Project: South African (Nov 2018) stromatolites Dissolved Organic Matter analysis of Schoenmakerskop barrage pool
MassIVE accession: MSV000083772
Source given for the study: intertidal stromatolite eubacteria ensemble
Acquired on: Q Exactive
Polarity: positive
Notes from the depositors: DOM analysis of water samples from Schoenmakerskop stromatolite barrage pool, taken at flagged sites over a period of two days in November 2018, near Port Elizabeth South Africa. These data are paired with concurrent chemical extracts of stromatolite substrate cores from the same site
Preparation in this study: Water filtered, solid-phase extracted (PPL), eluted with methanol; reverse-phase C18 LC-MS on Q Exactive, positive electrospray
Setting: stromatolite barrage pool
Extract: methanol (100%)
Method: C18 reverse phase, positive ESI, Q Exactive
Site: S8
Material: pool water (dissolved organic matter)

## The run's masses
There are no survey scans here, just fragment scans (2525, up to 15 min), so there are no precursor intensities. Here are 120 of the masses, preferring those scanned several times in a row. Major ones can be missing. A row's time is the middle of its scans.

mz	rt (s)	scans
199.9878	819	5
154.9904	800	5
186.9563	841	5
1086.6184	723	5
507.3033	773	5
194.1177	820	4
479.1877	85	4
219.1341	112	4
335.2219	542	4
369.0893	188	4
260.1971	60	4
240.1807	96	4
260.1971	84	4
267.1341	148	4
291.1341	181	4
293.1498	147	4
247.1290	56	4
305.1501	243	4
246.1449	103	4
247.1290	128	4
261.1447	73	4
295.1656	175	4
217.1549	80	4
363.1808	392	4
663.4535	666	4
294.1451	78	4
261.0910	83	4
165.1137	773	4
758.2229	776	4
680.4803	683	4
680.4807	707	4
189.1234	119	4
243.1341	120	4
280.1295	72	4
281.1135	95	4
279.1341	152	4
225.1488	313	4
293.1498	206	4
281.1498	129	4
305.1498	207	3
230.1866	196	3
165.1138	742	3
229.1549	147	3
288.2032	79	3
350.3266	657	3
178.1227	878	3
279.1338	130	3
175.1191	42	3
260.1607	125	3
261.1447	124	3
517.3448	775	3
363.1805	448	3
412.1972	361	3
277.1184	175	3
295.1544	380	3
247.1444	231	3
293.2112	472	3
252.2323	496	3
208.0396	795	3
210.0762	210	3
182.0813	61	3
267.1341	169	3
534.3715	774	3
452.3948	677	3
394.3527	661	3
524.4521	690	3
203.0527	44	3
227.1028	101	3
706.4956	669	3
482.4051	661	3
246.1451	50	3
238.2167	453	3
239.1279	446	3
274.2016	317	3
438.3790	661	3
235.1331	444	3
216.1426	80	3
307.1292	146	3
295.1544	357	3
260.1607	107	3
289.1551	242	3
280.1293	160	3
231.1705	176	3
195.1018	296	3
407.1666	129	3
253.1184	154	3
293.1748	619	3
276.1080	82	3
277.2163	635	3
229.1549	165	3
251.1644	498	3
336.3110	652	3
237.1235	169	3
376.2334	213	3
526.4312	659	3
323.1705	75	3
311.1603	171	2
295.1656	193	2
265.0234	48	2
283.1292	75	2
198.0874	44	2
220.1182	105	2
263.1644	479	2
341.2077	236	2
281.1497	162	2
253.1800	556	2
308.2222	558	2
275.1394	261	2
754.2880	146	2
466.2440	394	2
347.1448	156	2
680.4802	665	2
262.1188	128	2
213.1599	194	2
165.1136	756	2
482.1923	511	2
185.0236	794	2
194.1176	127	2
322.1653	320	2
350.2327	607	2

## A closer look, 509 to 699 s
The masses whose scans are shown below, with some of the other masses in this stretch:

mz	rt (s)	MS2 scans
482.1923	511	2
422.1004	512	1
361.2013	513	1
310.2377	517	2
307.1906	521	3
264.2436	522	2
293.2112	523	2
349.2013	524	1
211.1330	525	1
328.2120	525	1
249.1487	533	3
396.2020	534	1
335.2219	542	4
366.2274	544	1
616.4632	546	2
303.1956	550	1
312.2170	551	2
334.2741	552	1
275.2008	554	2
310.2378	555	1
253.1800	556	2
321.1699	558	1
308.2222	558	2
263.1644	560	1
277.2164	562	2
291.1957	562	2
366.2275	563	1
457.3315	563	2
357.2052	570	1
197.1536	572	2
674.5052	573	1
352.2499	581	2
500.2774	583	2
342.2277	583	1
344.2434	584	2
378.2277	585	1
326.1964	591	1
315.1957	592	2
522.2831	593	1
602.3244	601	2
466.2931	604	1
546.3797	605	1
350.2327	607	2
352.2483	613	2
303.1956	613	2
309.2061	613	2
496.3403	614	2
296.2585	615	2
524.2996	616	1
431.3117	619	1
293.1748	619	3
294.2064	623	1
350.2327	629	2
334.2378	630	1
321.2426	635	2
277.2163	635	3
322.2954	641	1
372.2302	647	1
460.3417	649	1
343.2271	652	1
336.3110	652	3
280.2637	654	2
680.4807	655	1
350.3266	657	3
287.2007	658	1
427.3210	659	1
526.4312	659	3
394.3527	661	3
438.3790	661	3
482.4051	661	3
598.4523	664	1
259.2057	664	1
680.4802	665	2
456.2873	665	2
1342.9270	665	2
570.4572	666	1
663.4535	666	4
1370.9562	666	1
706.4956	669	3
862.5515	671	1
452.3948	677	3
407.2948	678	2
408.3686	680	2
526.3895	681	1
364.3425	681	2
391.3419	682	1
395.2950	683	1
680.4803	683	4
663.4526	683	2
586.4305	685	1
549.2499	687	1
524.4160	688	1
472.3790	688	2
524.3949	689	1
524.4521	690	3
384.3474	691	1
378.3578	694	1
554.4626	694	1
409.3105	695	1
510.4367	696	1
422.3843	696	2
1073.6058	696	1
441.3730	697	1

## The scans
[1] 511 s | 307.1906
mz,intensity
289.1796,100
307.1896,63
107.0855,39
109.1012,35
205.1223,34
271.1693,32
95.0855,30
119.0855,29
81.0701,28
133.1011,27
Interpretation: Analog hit: Dihydroartemisinin | CC1CCC2C(C)C(O)OC3OC4(C)CCC1C32OO4 | [M+H-2H2O]+ | delta +58.0419 | +C3H6O. That gives C18H27O4+. The formula is firmer than the structure.
Peaks: m/z 81.0701 C6H9+; m/z 95.0855 C7H11+; m/z 107.0855 C8H11+; m/z 119.0855 C9H11+; m/z 205.1223 C13H17O2+; m/z 271.1693 C18H23O2+; m/z 289.1796 C18H25O3+; m/z 307.1896 precursor

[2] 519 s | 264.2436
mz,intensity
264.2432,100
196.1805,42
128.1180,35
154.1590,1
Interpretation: Composition C16H30N3+; not identified further.
Peaks: m/z 128.1180 C6H14N3+; m/z 196.1805 C11H22N3+; m/z 264.2432 precursor

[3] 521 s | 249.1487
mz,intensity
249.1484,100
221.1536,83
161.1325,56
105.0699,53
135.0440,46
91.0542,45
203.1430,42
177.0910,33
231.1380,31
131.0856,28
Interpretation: Composition C15H21O3+; not identified further.
Peaks: m/z 91.0542 C7H7+; m/z 105.0699 C8H9+; m/z 131.0856 C10H11+; m/z 135.0440 C8H7O2+; m/z 161.1325 C12H17+; m/z 177.0910 C11H13O2+; m/z 203.1430 C14H19O+; m/z 221.1536 C14H21O2+; m/z 231.1380 C15H19O2+; m/z 249.1484 precursor

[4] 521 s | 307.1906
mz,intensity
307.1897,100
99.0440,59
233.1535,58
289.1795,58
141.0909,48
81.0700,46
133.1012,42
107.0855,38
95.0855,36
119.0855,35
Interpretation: Composition C18H27O4+; not identified further.
Peaks: m/z 81.0700 C6H9+; m/z 95.0855 C7H11+; m/z 99.0440 C5H7O2+; m/z 107.0855 C8H11+; m/z 119.0855 C9H11+; m/z 141.0909 C8H13O2+; m/z 233.1535 C15H21O2+; m/z 289.1795 C18H25O3+; m/z 307.1897 precursor

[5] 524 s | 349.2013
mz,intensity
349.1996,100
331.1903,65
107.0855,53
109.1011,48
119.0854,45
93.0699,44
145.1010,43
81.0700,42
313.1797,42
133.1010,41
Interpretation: Composition C20H29O5+; not identified further.
Peaks: m/z 81.0700 C6H9+; m/z 93.0699 C7H9+; m/z 107.0855 C8H11+; m/z 109.1011 C8H13+; m/z 119.0854 C9H11+; m/z 145.1010 C11H13+; m/z 313.1797 C20H25O3+; m/z 331.1903 C20H27O4+; m/z 349.1996 precursor

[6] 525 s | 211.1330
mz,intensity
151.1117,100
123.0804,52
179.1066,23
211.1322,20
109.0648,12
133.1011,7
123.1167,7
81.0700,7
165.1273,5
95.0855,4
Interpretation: C12H19O3+; most likely C12H18O3 as [M+H]+. No structure assigned.
Chance of each structure for C12H18O3 [M+H]+: Jasmonic acid, CCC=CCC1C(=O)CCC1CC(=O)O, p=21%; CCCc1oc(CCC(=O)O)c(C)c1C (in silico), p=9%; something else, p=70%
Peaks: m/z 81.0700 C6H9+; m/z 95.0855 C7H11+; m/z 109.0648 C7H9O+; m/z 123.0804 C8H11O+; m/z 123.1167 C9H15+; m/z 151.1117 C10H15O+; m/z 165.1273 C11H17O+; m/z 179.1066 C11H15O2+; m/z 211.1322 precursor

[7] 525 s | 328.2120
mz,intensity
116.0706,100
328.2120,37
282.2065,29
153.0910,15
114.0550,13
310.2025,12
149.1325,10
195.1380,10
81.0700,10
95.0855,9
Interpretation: Composition C17H30NO5+; not identified further. Class: Carboxylic acids and derivatives.
Peaks: m/z 81.0700 C6H9+; m/z 95.0855 C7H11+; m/z 114.0550 C5H8NO2+; m/z 116.0706 C5H10NO2+; m/z 149.1325 C11H17+; m/z 153.0910 C9H13O2+; m/z 195.1380 C12H19O2+; m/z 282.2065 C16H28NO3+; m/z 328.2120 precursor

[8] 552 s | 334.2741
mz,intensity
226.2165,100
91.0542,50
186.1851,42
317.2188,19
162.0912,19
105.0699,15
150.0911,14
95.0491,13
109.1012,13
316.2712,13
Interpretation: Tentative formulas, best first: C21H36NO2+, score 0.67. If right, neutral C21H35NO2, [M+H]+. Under C21H36NO2+: assigned ions: 226.2165 C14H28NO+, 186.1851 C11H24NO+, 162.0912 C10H12NO+, 150.0911 C9H12NO+, 109.1012 C8H13+, 105.0699 C8H9+, 95.0491 C6H7O+, 91.0542 C7H7+. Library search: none.

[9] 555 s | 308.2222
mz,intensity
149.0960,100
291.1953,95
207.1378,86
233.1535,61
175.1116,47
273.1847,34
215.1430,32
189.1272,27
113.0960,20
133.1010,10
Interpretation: Composition C18H30NO3+; not identified further.
Peaks: m/z 113.0960 C7H13O+; m/z 149.0960 C10H13O+; m/z 175.1116 C12H15O+; m/z 189.1272 C13H17O+; m/z 207.1378 C13H19O2+; m/z 215.1430 C15H19O+; m/z 233.1535 C15H21O2+; m/z 273.1847 C18H25O2+; m/z 291.1953 C18H27O3+

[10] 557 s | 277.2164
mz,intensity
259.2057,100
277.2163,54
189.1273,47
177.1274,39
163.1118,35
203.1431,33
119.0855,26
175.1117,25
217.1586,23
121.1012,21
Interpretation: Composition C18H29O2+; not identified further.
Peaks: m/z 119.0855 C9H11+; m/z 163.1118 C11H15O+; m/z 175.1117 C12H15O+; m/z 177.1274 C12H17O+; m/z 189.1273 C13H17O+; m/z 203.1431 C14H19O+; m/z 217.1586 C15H21O+; m/z 259.2057 C18H27O+; m/z 277.2163 precursor

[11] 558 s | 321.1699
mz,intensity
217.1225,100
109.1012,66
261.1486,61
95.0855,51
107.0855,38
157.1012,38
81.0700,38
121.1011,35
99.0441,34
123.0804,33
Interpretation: Composition C18H25O5+; not identified further.
Peaks: m/z 81.0700 C6H9+; m/z 95.0855 C7H11+; m/z 99.0441 C5H7O2+; m/z 107.0855 C8H11+; m/z 109.1012 C8H13+; m/z 123.0804 C8H11O+; m/z 157.1012 C12H13+; m/z 217.1225 C14H17O2+; m/z 261.1486 C16H21O3+

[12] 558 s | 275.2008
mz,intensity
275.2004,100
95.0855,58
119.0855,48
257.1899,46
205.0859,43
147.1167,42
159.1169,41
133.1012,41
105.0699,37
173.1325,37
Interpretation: Composition C18H27O2+; not identified further.
Peaks: m/z 95.0855 C7H11+; m/z 105.0699 C8H9+; m/z 119.0855 C9H11+; m/z 147.1167 C11H15+; m/z 159.1169 C12H15+; m/z 173.1325 C13H17+; m/z 257.1899 C18H25O+; m/z 275.2004 precursor

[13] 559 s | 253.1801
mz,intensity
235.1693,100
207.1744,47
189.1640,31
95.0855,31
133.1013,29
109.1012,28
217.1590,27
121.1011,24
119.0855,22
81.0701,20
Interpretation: C15H25O3+; most likely C15H24O3 as [M+H]+. No structure assigned.
Peaks: m/z 81.0701 C6H9+; m/z 95.0855 C7H11+; m/z 109.1012 C8H13+; m/z 119.0855 C9H11+; m/z 189.1640 C14H21+; m/z 207.1744 C14H23O+; m/z 217.1590 C15H21O+; m/z 235.1693 C15H23O2+

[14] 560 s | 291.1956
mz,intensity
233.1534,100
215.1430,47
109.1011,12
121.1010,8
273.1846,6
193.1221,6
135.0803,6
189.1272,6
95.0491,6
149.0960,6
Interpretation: Composition C18H27O3+; not identified further.
Peaks: m/z 95.0491 C6H7O+; m/z 109.1011 C8H13+; m/z 135.0803 C9H11O+; m/z 149.0960 C10H13O+; m/z 189.1272 C13H17O+; m/z 193.1221 C12H17O2+; m/z 215.1430 C15H19O+; m/z 233.1534 C15H21O2+; m/z 273.1846 C18H25O2+

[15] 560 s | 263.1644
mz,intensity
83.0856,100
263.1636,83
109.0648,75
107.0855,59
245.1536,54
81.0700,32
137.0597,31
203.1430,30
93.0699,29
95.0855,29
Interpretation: Composition C16H23O3+; not identified further.
Peaks: m/z 81.0700 C6H9+; m/z 83.0856 C6H11+; m/z 93.0699 C7H9+; m/z 95.0855 C7H11+; m/z 107.0855 C8H11+; m/z 109.0648 C7H9O+; m/z 137.0597 C8H9O2+; m/z 203.1430 C14H19O+; m/z 245.1536 C16H21O2+; m/z 263.1636 precursor

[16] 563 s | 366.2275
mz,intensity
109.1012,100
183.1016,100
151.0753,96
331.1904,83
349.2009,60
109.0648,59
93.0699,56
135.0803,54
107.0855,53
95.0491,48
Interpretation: C20H32NO5+; most likely C20H28O5 as [M+NH4]+. No structure assigned.
Peaks: m/z 93.0699 C7H9+; m/z 95.0491 C6H7O+; m/z 107.0855 C8H11+; m/z 109.0648 C7H9O+; m/z 109.1012 C8H13+; m/z 135.0803 C9H11O+; m/z 151.0753 C9H11O2+; m/z 183.1016 C10H15O3+; m/z 331.1904 C20H27O4+; m/z 349.2009 C20H29O5+

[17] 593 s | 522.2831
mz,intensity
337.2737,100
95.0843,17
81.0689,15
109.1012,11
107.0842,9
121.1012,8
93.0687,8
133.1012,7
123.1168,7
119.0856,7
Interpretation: Ion formula probably C24H45NO9P+.
Peaks: m/z 81.0689 C6H9+; m/z 109.1012 C8H13+; m/z 119.0856 C9H11+; m/z 123.1168 C9H15+; m/z 337.2737 C21H37O3+

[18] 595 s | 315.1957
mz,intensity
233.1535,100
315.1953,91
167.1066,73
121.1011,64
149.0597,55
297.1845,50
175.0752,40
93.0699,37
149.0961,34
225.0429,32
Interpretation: Composition C20H27O3+; not identified further.
Peaks: m/z 93.0699 C7H9+; m/z 149.0597 C9H9O2+; m/z 149.0961 C10H13O+; m/z 167.1066 C10H15O2+; m/z 175.0752 C11H11O2+; m/z 233.1535 C15H21O2+; m/z 297.1845 C20H25O2+; m/z 315.1953 precursor

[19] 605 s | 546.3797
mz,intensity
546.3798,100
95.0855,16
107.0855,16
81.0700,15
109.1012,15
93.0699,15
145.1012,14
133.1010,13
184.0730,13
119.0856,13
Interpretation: [M+H]+ of LDGTS 22:6, C32H51NO6 (rule-based lipid annotation). The chain is known only by its carbons and double bonds.
Peaks: m/z 81.0700 C6H9+; m/z 93.0699 C7H9+; m/z 95.0855 C7H11+; m/z 107.0855 C8H11+; m/z 109.1012 C8H13+; m/z 119.0856 C9H11+; m/z 145.1012 C11H13+; m/z 546.3798 precursor

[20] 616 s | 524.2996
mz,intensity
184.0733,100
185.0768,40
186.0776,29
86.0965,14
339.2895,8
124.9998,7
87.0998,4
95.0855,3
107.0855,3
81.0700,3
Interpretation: Tentatively the lipid PC 16:1;O (C24H46NO9P, [M+H]+).
Peaks: m/z 86.0965 C5H12N+; m/z 124.9998 C2H6O4P+; m/z 184.0733 C5H15NO4P+; m/z 339.2895 C21H39O3+

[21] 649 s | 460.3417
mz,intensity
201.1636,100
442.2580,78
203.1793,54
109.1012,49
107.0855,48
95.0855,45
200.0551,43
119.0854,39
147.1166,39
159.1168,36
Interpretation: Ion formula probably C28H46NO4+.
Peaks: m/z 95.0855 C7H11+; m/z 107.0855 C8H11+; m/z 109.1012 C8H13+; m/z 119.0854 C9H11+; m/z 147.1166 C11H15+; m/z 159.1168 C12H15+; m/z 201.1636 C15H21+; m/z 203.1793 C15H23+

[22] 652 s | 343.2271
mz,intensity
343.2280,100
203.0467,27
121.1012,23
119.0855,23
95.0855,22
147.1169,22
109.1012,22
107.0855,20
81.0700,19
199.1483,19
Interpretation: Composition C22H31O3+; not identified further.
Peaks: m/z 81.0700 C6H9+; m/z 95.0855 C7H11+; m/z 107.0855 C8H11+; m/z 109.1012 C8H13+; m/z 119.0855 C9H11+; m/z 147.1169 C11H15+; m/z 199.1483 C15H19+; m/z 343.2280 precursor

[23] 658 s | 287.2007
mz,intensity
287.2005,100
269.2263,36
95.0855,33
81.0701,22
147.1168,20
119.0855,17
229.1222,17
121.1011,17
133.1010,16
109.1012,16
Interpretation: Composition C19H27O2+; not identified further.
Peaks: m/z 81.0701 C6H9+; m/z 95.0855 C7H11+; m/z 109.1012 C8H13+; m/z 119.0855 C9H11+; m/z 147.1168 C11H15+; m/z 229.1222 C15H17O2+; m/z 287.2005 precursor

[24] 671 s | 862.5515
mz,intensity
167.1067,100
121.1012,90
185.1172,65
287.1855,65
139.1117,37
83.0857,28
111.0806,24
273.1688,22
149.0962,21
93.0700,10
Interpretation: Composition C44H80NO15+; not identified further.
Peaks: m/z 83.0857 C6H11+; m/z 93.0700 C7H9+; m/z 111.0806 C7H11O+; m/z 139.1117 C9H15O+; m/z 149.0962 C10H13O+; m/z 167.1067 C10H15O2+; m/z 185.1172 C10H17O3+; m/z 273.1688 C14H25O5+; m/z 287.1855 C15H27O5+

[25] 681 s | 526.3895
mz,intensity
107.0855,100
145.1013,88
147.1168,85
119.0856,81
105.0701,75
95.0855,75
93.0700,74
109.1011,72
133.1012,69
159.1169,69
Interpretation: Composition C33H52NO4+; not identified further.
Peaks: m/z 93.0700 C7H9+; m/z 95.0855 C7H11+; m/z 105.0701 C8H9+; m/z 107.0855 C8H11+; m/z 109.1011 C8H13+; m/z 119.0856 C9H11+; m/z 145.1013 C11H13+; m/z 147.1168 C11H15+; m/z 159.1169 C12H15+

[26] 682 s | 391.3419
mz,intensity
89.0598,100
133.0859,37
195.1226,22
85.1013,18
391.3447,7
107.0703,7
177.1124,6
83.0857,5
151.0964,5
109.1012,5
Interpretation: Composition C22H47O5+; not identified further.
Peaks: m/z 83.0857 C6H11+; m/z 85.1013 C6H13+; m/z 107.0703 C4H11O3+; m/z 109.1012 C8H13+; m/z 151.0964 C6H15O4+; m/z 195.1226 C8H19O5+; m/z 391.3447 precursor

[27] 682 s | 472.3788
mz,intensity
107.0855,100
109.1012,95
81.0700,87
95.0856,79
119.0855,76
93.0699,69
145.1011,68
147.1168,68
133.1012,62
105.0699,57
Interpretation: Composition C30H50NO3+; not identified further.
Peaks: m/z 81.0700 C6H9+; m/z 93.0699 C7H9+; m/z 95.0856 C7H11+; m/z 105.0699 C8H9+; m/z 107.0855 C8H11+; m/z 109.1012 C8H13+; m/z 119.0855 C9H11+; m/z 145.1011 C11H13+; m/z 147.1168 C11H15+

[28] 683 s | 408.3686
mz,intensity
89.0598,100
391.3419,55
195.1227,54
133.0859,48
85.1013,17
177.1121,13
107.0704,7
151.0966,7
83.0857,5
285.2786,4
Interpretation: Tentatively 2-[2-[2-(2-tetradecoxyethoxy)ethoxy]ethoxy]ethanol, CCCCCCCCCCCCCCOCCOCCOCCOCCO or a related isomer (C22H46O5, [M+NH4]+).
Peaks: m/z 83.0857 C6H11+; m/z 85.1013 C6H13+; m/z 107.0704 C4H11O3+; m/z 151.0966 C6H15O4+; m/z 195.1227 C8H19O5+; m/z 391.3419 C22H47O5+

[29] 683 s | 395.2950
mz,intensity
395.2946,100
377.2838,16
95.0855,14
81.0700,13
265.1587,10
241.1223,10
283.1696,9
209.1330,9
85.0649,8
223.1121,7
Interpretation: Ion formula probably C27H39O2+.
Peaks: m/z 81.0700 C6H9+; m/z 85.0649 C5H9O+; m/z 95.0855 C7H11+; m/z 209.1330 C16H17+; m/z 223.1121 C16H15O+; m/z 241.1223 C16H17O2+; m/z 265.1587 C19H21O+; m/z 283.1696 C19H23O2+; m/z 377.2838 C27H37O+; m/z 395.2946 precursor

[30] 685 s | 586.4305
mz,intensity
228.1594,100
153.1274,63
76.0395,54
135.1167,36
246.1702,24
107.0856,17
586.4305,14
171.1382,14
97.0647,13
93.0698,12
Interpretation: C32H60NO8+; most likely C32H59NO8 as [M+H]+. No structure assigned.
Peaks: m/z 76.0395 C2H6NO2+; m/z 93.0698 C7H9+; m/z 97.0647 C6H9O+; m/z 107.0856 C8H11+; m/z 135.1167 C10H15+; m/z 153.1274 C10H17O+; m/z 171.1382 C10H19O2+; m/z 228.1594 C12H22NO3+; m/z 246.1702 C12H24NO4+; m/z 586.4305 precursor

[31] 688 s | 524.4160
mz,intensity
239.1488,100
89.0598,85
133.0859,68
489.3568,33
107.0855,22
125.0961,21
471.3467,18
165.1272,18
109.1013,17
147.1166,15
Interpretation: C27H58NO8+; most likely C27H54O8 as [M+NH4]+. No structure assigned.
Peaks: m/z 107.0855 C8H11+; m/z 109.1013 C8H13+; m/z 125.0961 C8H13O+; m/z 147.1166 C11H15+; m/z 165.1272 C11H17O+; m/z 239.1488 C10H23O6+

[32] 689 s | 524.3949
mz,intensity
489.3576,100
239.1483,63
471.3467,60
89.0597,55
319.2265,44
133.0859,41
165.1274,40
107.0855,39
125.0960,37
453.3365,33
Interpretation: Ion formula probably C30H54NO6+.
Peaks: m/z 107.0855 C8H11+; m/z 125.0960 C8H13O+; m/z 165.1274 C11H17O+; m/z 239.1483 C10H23O6+; m/z 319.2265 C20H31O3+; m/z 453.3365 C30H45O3+; m/z 471.3467 C30H47O4+; m/z 489.3576 C30H49O5+

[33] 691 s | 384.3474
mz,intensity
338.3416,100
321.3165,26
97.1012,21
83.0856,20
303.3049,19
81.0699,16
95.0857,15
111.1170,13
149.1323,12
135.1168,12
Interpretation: C23H46NO3+; most likely C23H45NO3 as [M+H]+. No structure assigned.
Chance of each structure for C23H45NO3 [M+H]+: 23-amino-23-oxotricosanoic acid, NC(=O)CCCCCCCCCCCCCCCCCCCCCC(=O)O, p=14%; something else, p=86%
Peaks: m/z 81.0699 C6H9+; m/z 83.0856 C6H11+; m/z 95.0857 C7H11+; m/z 97.1012 C7H13+; m/z 111.1170 C8H15+; m/z 135.1168 C10H15+; m/z 149.1323 C11H17+; m/z 303.3049 C22H39+; m/z 338.3416 C22H44NO+

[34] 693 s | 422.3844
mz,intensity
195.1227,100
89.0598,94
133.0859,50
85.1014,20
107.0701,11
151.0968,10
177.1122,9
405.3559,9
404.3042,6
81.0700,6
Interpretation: C23H52NO5+; most likely C23H48O5 as [M+NH4]+. No structure assigned.
Chance of each structure for C23H48O5 [M+NH4]+: 2-[2-[2-(2-pentadecoxyethoxy)ethoxy]ethoxy]ethanol, CCCCCCCCCCCCCCCOCCOCCOCCOCCO, p=52%; something else, p=48%
Peaks: m/z 81.0700 C6H9+; m/z 85.1014 C6H13+; m/z 107.0701 C4H11O3+; m/z 151.0968 C6H15O4+; m/z 195.1227 C8H19O5+

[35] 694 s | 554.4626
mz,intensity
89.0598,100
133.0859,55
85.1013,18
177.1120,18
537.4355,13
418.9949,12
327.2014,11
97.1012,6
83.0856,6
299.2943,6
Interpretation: C29H64NO8+; most likely C29H60O8 as [M+NH4]+. No structure assigned.
Chance of each structure for C29H60O8 [M+NH4]+: CCCCCCCCCCCCCCCOCCOCCOCCOCCOCCOCCOCCO, p=48%; something else, p=52%
Peaks: m/z 83.0856 C6H11+; m/z 85.1013 C6H13+; m/z 97.1012 C7H13+; m/z 299.2943 C19H39O2+; m/z 327.2014 C14H31O8+; m/z 537.4355 C29H61O8+

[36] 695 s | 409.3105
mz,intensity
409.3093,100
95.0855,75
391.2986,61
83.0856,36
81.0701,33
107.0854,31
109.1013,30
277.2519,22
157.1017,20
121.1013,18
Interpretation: Composition C28H41O2+; not identified further.
Peaks: m/z 81.0701 C6H9+; m/z 83.0856 C6H11+; m/z 95.0855 C7H11+; m/z 107.0854 C8H11+; m/z 109.1013 C8H13+; m/z 157.1017 C12H13+; m/z 277.2519 C19H33O+; m/z 391.2986 C28H39O+; m/z 409.3093 precursor

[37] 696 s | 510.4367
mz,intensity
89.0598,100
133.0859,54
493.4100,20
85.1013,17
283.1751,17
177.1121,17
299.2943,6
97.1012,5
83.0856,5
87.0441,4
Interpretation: C27H60NO7+; most likely C27H56O7 as [M+NH4]+. No structure assigned. Class: Organooxygen compounds.
Chance of each structure for C27H56O7 [M+NH4]+: CCCCCCCCCCCCCCCOCCOCCOCCOCCOCCOCCO, p=50%; something else, p=50%
Peaks: m/z 83.0856 C6H11+; m/z 85.1013 C6H13+; m/z 97.1012 C7H13+; m/z 283.1751 C12H27O7+; m/z 493.4100 C27H57O7+

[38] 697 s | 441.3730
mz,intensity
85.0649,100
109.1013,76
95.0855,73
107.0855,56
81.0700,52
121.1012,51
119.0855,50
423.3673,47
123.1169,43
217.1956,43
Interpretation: Composition C30H49O2+; not identified further.
Peaks: m/z 81.0700 C6H9+; m/z 85.0649 C5H9O+; m/z 95.0855 C7H11+; m/z 107.0855 C8H11+; m/z 109.1013 C8H13+; m/z 119.0855 C9H11+; m/z 123.1169 C9H15+; m/z 217.1956 C16H25+

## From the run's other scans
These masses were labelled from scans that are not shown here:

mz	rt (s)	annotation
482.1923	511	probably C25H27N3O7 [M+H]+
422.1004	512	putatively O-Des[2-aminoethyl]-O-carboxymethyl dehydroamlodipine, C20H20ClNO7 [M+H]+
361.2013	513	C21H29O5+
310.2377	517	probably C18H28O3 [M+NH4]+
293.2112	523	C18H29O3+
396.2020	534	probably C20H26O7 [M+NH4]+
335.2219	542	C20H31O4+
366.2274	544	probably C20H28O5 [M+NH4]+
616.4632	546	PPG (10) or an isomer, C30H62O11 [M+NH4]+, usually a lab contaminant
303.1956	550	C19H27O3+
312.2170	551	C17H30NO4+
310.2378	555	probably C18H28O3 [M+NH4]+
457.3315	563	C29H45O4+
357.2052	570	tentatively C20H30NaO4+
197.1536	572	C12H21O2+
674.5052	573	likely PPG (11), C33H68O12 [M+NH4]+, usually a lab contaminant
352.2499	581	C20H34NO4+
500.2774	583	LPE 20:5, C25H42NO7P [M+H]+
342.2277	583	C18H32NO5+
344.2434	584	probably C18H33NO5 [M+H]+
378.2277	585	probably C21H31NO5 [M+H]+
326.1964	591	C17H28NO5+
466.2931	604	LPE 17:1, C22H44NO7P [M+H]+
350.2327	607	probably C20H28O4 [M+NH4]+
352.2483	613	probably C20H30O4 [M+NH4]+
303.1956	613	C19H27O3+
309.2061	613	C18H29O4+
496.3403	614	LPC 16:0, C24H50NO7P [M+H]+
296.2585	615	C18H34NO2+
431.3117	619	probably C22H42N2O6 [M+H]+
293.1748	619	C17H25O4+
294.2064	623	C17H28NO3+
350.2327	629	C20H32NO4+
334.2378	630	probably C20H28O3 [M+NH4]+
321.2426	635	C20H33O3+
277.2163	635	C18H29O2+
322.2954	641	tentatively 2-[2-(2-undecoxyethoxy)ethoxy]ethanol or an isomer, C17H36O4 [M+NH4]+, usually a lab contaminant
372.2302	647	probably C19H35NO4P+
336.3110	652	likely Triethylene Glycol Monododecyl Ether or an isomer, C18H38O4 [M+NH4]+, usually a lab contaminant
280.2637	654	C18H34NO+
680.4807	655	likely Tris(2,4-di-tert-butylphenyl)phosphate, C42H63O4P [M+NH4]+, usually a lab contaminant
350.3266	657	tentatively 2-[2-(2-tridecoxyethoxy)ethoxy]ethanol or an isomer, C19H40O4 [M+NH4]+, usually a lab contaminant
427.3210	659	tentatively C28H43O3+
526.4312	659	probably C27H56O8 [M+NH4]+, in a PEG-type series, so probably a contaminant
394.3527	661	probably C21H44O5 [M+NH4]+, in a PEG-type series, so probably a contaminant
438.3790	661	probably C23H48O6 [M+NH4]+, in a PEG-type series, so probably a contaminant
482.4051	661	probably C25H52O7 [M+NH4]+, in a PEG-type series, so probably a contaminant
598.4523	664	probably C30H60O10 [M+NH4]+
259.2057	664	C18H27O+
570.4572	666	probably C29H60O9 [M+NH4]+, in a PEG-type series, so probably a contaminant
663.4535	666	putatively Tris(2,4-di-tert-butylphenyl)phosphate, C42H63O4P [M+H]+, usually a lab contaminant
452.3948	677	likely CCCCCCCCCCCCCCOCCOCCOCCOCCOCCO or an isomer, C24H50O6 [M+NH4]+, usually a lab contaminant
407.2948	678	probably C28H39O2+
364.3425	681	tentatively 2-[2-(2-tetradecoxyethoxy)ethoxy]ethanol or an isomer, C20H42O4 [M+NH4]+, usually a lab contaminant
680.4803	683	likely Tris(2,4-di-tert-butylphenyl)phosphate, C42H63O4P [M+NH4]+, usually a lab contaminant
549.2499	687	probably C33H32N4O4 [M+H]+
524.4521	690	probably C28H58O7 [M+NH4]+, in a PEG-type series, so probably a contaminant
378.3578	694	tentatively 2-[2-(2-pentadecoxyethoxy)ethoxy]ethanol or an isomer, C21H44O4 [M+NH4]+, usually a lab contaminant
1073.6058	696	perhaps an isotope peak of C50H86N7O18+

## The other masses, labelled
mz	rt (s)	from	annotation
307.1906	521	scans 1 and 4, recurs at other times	C18H27O4+ (perhaps background, or a peak's tail)
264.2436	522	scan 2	C16H30N3+
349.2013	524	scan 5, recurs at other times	C20H29O5+ (perhaps background, or a peak's tail)
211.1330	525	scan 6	probably C12H18O3 [M+H]+
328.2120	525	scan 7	C17H30NO5+
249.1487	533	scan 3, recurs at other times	C15H21O3+ (perhaps background, or a peak's tail)
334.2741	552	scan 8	unknown
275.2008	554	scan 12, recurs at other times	C18H27O2+ (perhaps background, or a peak's tail)
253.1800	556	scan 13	probably C15H24O3 [M+H]+
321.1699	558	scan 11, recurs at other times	C18H25O5+ (perhaps background, or a peak's tail)
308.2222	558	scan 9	C18H30NO3+
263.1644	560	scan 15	C16H23O3+
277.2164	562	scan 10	C18H29O2+
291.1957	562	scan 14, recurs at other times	C18H27O3+ (perhaps background, or a peak's tail)
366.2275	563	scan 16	probably C20H28O5 [M+NH4]+
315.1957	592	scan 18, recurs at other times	C20H27O3+ (perhaps background, or a peak's tail)
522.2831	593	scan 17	tentatively C24H45NO9P+
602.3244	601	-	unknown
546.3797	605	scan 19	LDGTS 22:6, C32H51NO6 [M+H]+
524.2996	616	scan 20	tentatively PC 16:1;O, C24H46NO9P [M+H]+
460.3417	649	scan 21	tentatively C28H46NO4+
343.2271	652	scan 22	C22H31O3+
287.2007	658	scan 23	C19H27O2+
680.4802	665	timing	probably [M+NH4]+ of the molecule that gives 663.4535 (putatively Tris(2,4-di-tert-butylphenyl)phosphate), usually a lab contaminant
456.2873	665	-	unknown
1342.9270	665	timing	probably [2M+NH4]+ of the molecule that gives 663.4535 (putatively Tris(2,4-di-tert-butylphenyl)phosphate), usually a lab contaminant
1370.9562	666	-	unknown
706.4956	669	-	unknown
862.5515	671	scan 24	C44H80NO15+
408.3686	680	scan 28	tentatively 2-[2-[2-(2-tetradecoxyethoxy)ethoxy]ethoxy]ethanol or an isomer, C22H46O5 [M+NH4]+, usually a lab contaminant
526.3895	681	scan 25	C33H52NO4+
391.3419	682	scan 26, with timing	probably [M+H]+ of the molecule that gives 408.3686 (C22H46O5), usually a lab contaminant
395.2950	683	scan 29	tentatively C27H39O2+
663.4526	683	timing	probably [M+H]+ of the molecule that gives 680.4803 (likely Tris(2,4-di-tert-butylphenyl)phosphate), usually a lab contaminant
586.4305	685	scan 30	probably C32H59NO8 [M+H]+
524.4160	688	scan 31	probably C27H54O8 [M+NH4]+
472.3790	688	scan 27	C30H50NO3+
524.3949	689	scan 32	tentatively C30H54NO6+
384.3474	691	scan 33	probably C23H45NO3 [M+H]+
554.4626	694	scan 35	probably C29H60O8 [M+NH4]+, in a PEG-type series, so probably a contaminant
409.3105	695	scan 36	C28H41O2+
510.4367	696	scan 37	probably C27H56O7 [M+NH4]+, in a PEG-type series, so probably a contaminant
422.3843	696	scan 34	probably C23H48O5 [M+NH4]+, in a PEG-type series, so probably a contaminant
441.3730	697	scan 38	C30H49O2+

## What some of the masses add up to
- At 666 s, 3 masses probably come from one molecule, putatively Tris(2,4-di-tert-butylphenyl)phosphate (C42H63O4P), usually a lab contaminant: 663.4535 [M+H]+, 680.4802 [M+NH4]+ and 1342.9270 [2M+NH4]+.
- At 680 s, 2 masses probably come from one molecule, tentatively 2-[2-[2-(2-tetradecoxyethoxy)ethoxy]ethoxy]ethanol or an isomer (C22H46O5), usually a lab contaminant: 408.3686 [M+NH4]+ and 391.3419 [M+H]+.
- At 683 s, 2 masses probably come from one molecule, likely Tris(2,4-di-tert-butylphenyl)phosphate (C42H63O4P), usually a lab contaminant: 680.4803 [M+NH4]+ and 663.4526 [M+H]+.